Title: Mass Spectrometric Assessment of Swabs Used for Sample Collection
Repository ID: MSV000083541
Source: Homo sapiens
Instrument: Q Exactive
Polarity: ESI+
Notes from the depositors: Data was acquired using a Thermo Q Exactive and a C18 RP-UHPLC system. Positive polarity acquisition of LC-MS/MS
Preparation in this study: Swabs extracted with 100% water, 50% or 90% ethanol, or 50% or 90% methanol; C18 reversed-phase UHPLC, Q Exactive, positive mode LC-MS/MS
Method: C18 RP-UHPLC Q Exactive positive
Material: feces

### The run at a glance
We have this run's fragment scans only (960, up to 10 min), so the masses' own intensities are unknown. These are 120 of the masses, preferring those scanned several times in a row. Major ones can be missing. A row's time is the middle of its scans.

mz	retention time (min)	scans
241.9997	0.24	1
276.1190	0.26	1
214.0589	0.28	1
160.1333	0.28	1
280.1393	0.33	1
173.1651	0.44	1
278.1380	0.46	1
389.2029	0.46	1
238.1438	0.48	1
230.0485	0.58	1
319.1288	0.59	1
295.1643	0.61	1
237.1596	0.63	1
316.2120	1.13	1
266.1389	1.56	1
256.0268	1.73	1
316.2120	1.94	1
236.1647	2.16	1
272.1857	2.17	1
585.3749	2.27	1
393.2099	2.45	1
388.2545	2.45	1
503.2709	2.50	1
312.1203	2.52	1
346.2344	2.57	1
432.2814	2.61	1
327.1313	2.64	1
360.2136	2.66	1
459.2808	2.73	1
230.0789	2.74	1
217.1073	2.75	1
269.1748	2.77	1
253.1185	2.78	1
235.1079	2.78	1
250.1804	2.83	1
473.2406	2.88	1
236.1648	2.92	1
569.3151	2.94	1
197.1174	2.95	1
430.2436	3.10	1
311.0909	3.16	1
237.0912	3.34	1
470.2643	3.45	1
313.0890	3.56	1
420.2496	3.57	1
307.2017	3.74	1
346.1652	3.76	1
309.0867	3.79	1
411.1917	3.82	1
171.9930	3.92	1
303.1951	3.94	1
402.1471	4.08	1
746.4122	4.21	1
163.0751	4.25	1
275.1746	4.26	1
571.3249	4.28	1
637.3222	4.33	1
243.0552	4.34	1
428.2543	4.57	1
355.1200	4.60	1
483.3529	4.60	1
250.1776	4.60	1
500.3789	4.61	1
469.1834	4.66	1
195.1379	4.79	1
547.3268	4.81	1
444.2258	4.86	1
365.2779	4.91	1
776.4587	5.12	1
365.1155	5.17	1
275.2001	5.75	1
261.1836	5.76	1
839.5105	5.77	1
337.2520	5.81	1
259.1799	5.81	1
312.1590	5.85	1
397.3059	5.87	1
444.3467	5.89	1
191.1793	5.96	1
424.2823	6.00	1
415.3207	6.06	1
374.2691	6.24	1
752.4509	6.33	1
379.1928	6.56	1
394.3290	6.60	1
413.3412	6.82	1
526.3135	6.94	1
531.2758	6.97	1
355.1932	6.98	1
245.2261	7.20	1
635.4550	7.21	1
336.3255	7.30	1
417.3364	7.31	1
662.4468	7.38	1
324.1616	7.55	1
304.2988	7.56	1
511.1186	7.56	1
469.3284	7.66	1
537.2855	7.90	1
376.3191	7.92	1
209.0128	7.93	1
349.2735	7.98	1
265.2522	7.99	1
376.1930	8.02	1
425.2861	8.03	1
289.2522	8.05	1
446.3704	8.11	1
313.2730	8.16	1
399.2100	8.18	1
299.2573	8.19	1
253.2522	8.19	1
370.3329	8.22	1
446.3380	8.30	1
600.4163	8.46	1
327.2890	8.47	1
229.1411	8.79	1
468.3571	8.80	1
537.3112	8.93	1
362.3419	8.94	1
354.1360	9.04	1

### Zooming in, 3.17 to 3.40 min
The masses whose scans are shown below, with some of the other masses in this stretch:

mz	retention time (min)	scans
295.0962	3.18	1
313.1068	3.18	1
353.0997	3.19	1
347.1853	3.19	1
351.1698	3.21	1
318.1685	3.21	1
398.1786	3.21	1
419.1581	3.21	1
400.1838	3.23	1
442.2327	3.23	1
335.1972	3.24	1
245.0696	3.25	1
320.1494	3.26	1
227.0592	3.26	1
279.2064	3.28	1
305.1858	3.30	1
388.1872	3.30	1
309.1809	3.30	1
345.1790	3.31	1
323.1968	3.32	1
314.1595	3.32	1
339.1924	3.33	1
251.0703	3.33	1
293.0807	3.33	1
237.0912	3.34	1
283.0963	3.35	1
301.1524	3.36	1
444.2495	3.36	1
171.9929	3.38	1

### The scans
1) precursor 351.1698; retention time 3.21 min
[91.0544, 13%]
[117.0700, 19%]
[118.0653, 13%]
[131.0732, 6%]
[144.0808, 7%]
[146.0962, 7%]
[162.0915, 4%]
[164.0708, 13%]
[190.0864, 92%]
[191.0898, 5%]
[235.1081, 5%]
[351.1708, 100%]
The ion is C21H23N2O3+. Likely class: Carboxylic acids and derivatives.
Peak assignments:
  91.0544 = C7H7+
  117.0700 = C9H9+
  118.0653 = C8H8N+
  144.0808 = C10H10N+
  146.0962 = C10H12N+
  162.0915 = C10H12NO+
  164.0708 = C9H10NO2+
  190.0864 = C11H12NO2+
  235.1081 = C12H15N2O3+
  351.1708 = C21H23N2O3+ (precursor)

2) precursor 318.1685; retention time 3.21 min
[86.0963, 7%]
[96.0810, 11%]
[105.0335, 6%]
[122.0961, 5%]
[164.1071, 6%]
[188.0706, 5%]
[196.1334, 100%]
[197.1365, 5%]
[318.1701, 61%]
The ion is C18H24NO4+. Likely class: Benzene and substituted derivatives.
Peak assignments:
  86.0963 = C5H12N+
  96.0810 = C6H10N+
  105.0335 = C7H5O+
  122.0961 = C8H12N+
  164.1071 = C10H14NO+
  188.0706 = C11H10NO2+
  196.1334 = C11H18NO2+
  318.1701 = C18H24NO4+ (precursor)

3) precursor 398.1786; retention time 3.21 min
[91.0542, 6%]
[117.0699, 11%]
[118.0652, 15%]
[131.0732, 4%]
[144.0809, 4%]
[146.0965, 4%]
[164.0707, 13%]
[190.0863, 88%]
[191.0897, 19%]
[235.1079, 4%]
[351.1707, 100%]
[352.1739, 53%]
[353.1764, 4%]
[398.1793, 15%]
[M+H]+ of C22H24N2O5; probably Benazeprilat, O=C(O)CN1C(=O)C(NC(CCc2ccccc2)C(=O)O)CCc2ccccc21 or a near isomer. Likely class: Carboxylic acids and derivatives. What was isolated is the M+1 isotope of that ion.

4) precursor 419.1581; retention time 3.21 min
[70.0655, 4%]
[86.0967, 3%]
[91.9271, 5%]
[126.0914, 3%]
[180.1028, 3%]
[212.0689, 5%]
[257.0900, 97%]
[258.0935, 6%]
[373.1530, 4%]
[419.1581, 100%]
[M+Na]+ of C22H24N2O5; probably Benazeprilat, O=C(O)CN1C(=O)C(NC(CCc2ccccc2)C(=O)O)CCc2ccccc21 or a near isomer. Likely class: Carboxylic acids and derivatives.
Peak assignments:
  70.0655 = C4H8N+
  212.0689 = C11H11NNaO2+
  257.0900 = C12H14N2NaO3+
  419.1581 = C22H24N2NaO5+ (precursor)

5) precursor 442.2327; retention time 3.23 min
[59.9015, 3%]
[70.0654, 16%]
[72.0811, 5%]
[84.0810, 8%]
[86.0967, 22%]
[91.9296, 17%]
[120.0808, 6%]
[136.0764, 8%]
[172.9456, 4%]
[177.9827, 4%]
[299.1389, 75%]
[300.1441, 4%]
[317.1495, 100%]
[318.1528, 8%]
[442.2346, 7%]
Tentative composition C24H32N3O5+. This scan alone may not settle the call.
Peak assignments:
  70.0654 = C4H8N+
  72.0811 = C4H10N+
  84.0810 = C5H10N+
  86.0967 = C5H12N+
  120.0808 = C8H10N+
  136.0764 = C8H10NO+
  299.1389 = C17H19N2O3+
  317.1495 = C17H21N2O4+
  442.2346 = C24H32N3O5+ (precursor)

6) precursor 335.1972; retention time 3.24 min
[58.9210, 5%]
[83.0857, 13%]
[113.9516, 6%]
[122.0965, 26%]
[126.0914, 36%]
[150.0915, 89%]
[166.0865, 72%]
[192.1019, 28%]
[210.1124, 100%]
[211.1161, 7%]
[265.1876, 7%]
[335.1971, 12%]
Tentative composition C18H27N2O4+.
Peak assignments:
  83.0857 = C6H11+
  122.0965 = C8H12N+
  126.0914 = C7H12NO+
  150.0915 = C9H12NO+
  166.0865 = C9H12NO2+
  192.1019 = C11H14NO2+
  210.1124 = C11H16NO3+
  335.1971 = C18H27N2O4+ (precursor)

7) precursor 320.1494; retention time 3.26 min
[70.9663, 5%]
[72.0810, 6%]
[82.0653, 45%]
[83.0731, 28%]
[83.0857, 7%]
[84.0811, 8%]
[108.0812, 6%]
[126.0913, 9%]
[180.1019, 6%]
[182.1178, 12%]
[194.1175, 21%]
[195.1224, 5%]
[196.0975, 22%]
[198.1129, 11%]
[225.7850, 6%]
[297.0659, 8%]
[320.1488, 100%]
Tentative composition C17H22NO5+. Another ion of the same compound would help confirm this.
Peak assignments:
  72.0810 = C4H10N+
  82.0653 = C5H8N+
  83.0857 = C6H11+
  84.0811 = C5H10N+
  108.0812 = C7H10N+
  126.0913 = C7H12NO+
  180.1019 = C10H14NO2+
  182.1178 = C10H16NO2+
  194.1175 = C11H16NO2+
  196.0975 = C10H14NO3+
  198.1129 = C10H16NO3+
  320.1488 = C17H22NO5+ (precursor)

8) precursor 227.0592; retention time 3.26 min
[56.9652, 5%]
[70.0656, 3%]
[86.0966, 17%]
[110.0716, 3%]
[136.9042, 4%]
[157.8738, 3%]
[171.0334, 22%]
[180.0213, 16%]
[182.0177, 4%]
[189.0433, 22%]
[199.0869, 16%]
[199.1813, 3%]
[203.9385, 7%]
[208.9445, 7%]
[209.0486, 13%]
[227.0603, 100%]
Neutral losses: H2O to 209.0486. By mass alone: 70.0656 C4H8N+. No formula scored well. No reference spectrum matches.

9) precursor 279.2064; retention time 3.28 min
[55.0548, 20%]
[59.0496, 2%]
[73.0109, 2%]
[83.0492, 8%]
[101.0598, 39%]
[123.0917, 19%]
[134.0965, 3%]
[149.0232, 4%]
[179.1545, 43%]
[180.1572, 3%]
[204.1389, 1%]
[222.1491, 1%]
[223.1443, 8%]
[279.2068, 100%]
Tentative composition C16H27N2O2+.
Peak assignments:
  55.0548 = C4H7+
  59.0496 = C3H7O+
  83.0492 = C5H7O+
  101.0598 = C5H9O2+
  123.0917 = C7H11N2+
  134.0965 = C9H12N+
  179.1545 = C11H19N2+
  223.1443 = C12H19N2O2+ loss of C4H8
  279.2068 = C16H27N2O2+ (precursor)

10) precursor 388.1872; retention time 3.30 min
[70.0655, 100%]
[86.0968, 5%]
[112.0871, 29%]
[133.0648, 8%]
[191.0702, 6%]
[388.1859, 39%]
Ranked ion formulas (unconfirmed): C20H26N3O5+, score 0.51. The first would be C20H25N3O5 as [M+H]+. If C20H26N3O5+: assigned ions: 191.0702 C11H11O3+, 133.0648 C9H9O+, 112.0871 C5H10N3+, 86.0968 C5H12N+, 70.0655 C4H8N+. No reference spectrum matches.

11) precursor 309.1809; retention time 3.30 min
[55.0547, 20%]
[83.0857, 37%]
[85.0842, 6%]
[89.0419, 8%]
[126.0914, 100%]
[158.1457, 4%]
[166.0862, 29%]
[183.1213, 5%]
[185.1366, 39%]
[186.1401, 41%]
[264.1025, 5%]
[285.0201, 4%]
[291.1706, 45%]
C16H25N2O4+ fits the precursor's mass; [M+H]+ of C16H24N2O4. Structure not assigned.
Peak assignments:
  55.0547 = C4H7+
  83.0857 = C6H11+
  126.0914 = C7H12NO+
  166.0862 = C9H12NO2+
  186.1401 = C14H18+•
  291.1706 = C16H23N2O3+ loss of H2O

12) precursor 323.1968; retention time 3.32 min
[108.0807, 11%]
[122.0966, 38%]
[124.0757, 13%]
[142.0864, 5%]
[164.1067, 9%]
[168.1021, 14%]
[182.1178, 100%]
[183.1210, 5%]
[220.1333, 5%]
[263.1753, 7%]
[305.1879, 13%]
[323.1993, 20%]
Tentative composition C17H27N2O4+.
Peak assignments:
  108.0807 = C7H10N+
  122.0966 = C8H12N+
  124.0757 = C7H10NO+
  142.0864 = C7H12NO2+
  164.1067 = C10H14NO+
  168.1021 = C9H14NO2+
  182.1178 = C10H16NO2+
  220.1333 = C13H18NO2+
  263.1753 = C15H23N2O2+ loss of C2H4O2
  305.1879 = C17H25N2O3+ loss of H2O
  323.1993 = C17H27N2O4+ (precursor)

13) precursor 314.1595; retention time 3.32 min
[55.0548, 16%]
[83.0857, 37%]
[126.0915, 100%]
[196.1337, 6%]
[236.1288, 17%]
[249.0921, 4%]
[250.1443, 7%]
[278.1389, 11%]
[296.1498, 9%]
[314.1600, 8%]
The ion is C15H24NO6+. Likely class: Carboxylic acids and derivatives.
Peak assignments:
  55.0548 = C4H7+
  83.0857 = C6H11+
  126.0915 = C7H12NO+
  196.1337 = C11H18NO2+
  236.1288 = C13H18NO3+ loss of C2H6O3
  250.1443 = C14H20NO3+ loss of CH2O2 + H2O
  278.1389 = C15H20NO4+ loss of 2 H2O
  296.1498 = C15H22NO5+ loss of H2O
  314.1600 = C15H24NO6+ (precursor)

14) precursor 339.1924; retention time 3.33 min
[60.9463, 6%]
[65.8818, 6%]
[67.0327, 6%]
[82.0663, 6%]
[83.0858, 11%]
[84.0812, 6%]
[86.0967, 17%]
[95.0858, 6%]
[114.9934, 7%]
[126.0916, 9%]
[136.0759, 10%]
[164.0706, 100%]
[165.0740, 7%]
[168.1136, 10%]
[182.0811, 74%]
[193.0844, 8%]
By mass alone: 136.0759 C8H10NO+, 126.0916 C7H12NO+, 95.0858 C7H11+, 86.0967 C5H12N+, 84.0812 C5H10N+, 83.0858 C6H11+. Possible markers: 86.0967 (leucine or isoleucine immonium). No formula scored well. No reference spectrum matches.

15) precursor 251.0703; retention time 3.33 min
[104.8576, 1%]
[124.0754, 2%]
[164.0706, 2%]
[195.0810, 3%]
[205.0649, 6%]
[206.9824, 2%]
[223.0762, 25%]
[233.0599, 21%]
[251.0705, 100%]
The ion is C16H11O3+.
Peak assignments:
  195.0810 = C14H11O+ loss of C2O2
  205.0649 = C15H9O+ loss of CH2O2
  223.0762 = C15H11O2+ loss of CO
  233.0599 = C16H9O2+ loss of H2O
  251.0705 = C16H11O3+ (precursor)

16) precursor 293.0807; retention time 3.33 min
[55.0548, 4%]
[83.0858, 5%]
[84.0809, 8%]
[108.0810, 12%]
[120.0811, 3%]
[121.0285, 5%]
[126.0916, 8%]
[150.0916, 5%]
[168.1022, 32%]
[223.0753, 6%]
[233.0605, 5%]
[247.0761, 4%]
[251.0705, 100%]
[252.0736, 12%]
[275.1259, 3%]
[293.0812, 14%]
Ion C18H13O4+, likely [M+H]+ of C18H12O4; structure open.
Peak assignments:
  121.0285 = C7H5O2+
  223.0753 = C15H11O2+ loss of C3H2O2
  233.0605 = C16H9O2+ loss of C2H4O2
  247.0761 = C17H11O2+ loss of CH2O2
  251.0705 = C16H11O3+ loss of C2H2O
  293.0812 = C18H13O4+ (precursor)

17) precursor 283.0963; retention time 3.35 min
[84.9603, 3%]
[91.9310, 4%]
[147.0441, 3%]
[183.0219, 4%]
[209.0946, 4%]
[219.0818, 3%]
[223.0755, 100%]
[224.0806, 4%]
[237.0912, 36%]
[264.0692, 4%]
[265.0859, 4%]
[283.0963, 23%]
The ion is C17H15O4+.
Peak assignments:
  223.0755 = C15H11O2+ loss of C2H4O2
  237.0912 = C16H13O2+ loss of CH2O2
  283.0963 = C17H15O4+ (precursor)

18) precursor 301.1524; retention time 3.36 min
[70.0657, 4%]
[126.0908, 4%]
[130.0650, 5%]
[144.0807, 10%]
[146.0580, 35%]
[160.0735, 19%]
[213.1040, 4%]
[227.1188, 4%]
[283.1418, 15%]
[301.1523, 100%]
Tentative composition C15H22N2NaO3+.
Peak assignments:
  70.0657 = C4H8N+
  126.0908 = C7H12NO+
  130.0650 = C9H8N+
  144.0807 = C10H10N+
  146.0580 = C7H9NNaO+
  160.0735 = C8H11NNaO+
  227.1188 = C14H15N2O+
  283.1418 = C15H20N2NaO2+ loss of H2O
  301.1523 = C15H22N2NaO3+ (precursor)

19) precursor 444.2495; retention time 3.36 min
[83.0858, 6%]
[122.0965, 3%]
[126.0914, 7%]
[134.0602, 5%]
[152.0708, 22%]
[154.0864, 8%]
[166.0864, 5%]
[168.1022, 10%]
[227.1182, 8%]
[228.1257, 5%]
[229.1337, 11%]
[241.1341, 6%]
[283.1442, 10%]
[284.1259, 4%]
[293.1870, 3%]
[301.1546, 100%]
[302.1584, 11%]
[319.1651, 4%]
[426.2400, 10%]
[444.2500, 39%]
Ion C24H34N3O5+, likely [M+H]+ of C24H33N3O5; structure open. Likely class: Tetrapyrroles and derivatives.
Peak assignments:
  83.0858 = C6H11+
  126.0914 = C7H12NO+
  134.0602 = C8H8NO+
  152.0708 = C8H10NO2+
  154.0864 = C8H12NO2+
  166.0864 = C9H12NO2+
  168.1022 = C9H14NO2+
  227.1182 = C14H15N2O+
  229.1337 = C14H17N2O+
  241.1341 = C15H17N2O+
  283.1442 = C17H19N2O2+
  301.1546 = C17H21N2O3+
  426.2400 = C24H32N3O4+ loss of H2O
  444.2500 = C24H34N3O5+ (precursor)

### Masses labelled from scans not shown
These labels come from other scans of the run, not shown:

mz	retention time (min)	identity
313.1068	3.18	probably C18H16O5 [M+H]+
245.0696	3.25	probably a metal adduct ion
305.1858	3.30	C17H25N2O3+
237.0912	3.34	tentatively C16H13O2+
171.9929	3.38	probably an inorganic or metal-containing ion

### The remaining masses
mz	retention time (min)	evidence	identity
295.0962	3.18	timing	probably [M+H-H2O]+ of the molecule that gives 313.1068 (C18H16O5)
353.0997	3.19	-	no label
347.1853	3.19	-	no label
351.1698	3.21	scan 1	C21H23N2O3+
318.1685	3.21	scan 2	C18H24NO4+
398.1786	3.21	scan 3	perhaps an isotope peak of C22H25N2O5+
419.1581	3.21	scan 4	likely Benazeprilat or an isomer, C22H24N2O5 [M+Na]+
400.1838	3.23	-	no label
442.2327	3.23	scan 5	tentatively C24H32N3O5+
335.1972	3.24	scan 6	tentatively C18H27N2O4+
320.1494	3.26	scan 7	tentatively C17H22NO5+
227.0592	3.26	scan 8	no label
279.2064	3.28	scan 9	tentatively C16H27N2O2+
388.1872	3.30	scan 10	no label
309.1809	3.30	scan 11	probably C16H24N2O4 [M+H]+
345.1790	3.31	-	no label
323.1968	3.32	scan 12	tentatively C17H27N2O4+
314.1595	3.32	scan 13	C15H24NO6+
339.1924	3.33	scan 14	no label
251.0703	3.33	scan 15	C16H11O3+
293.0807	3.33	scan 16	probably C18H12O4 [M+H]+
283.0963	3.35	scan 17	C17H15O4+
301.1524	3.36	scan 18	tentatively C15H22N2NaO3+
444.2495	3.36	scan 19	probably C24H33N3O5 [M+H]+

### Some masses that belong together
- At 3.18 min, 2 masses probably come from one molecule, C18H16O5: 313.1068 [M+H]+ and 295.0962 [M+H-H2O]+.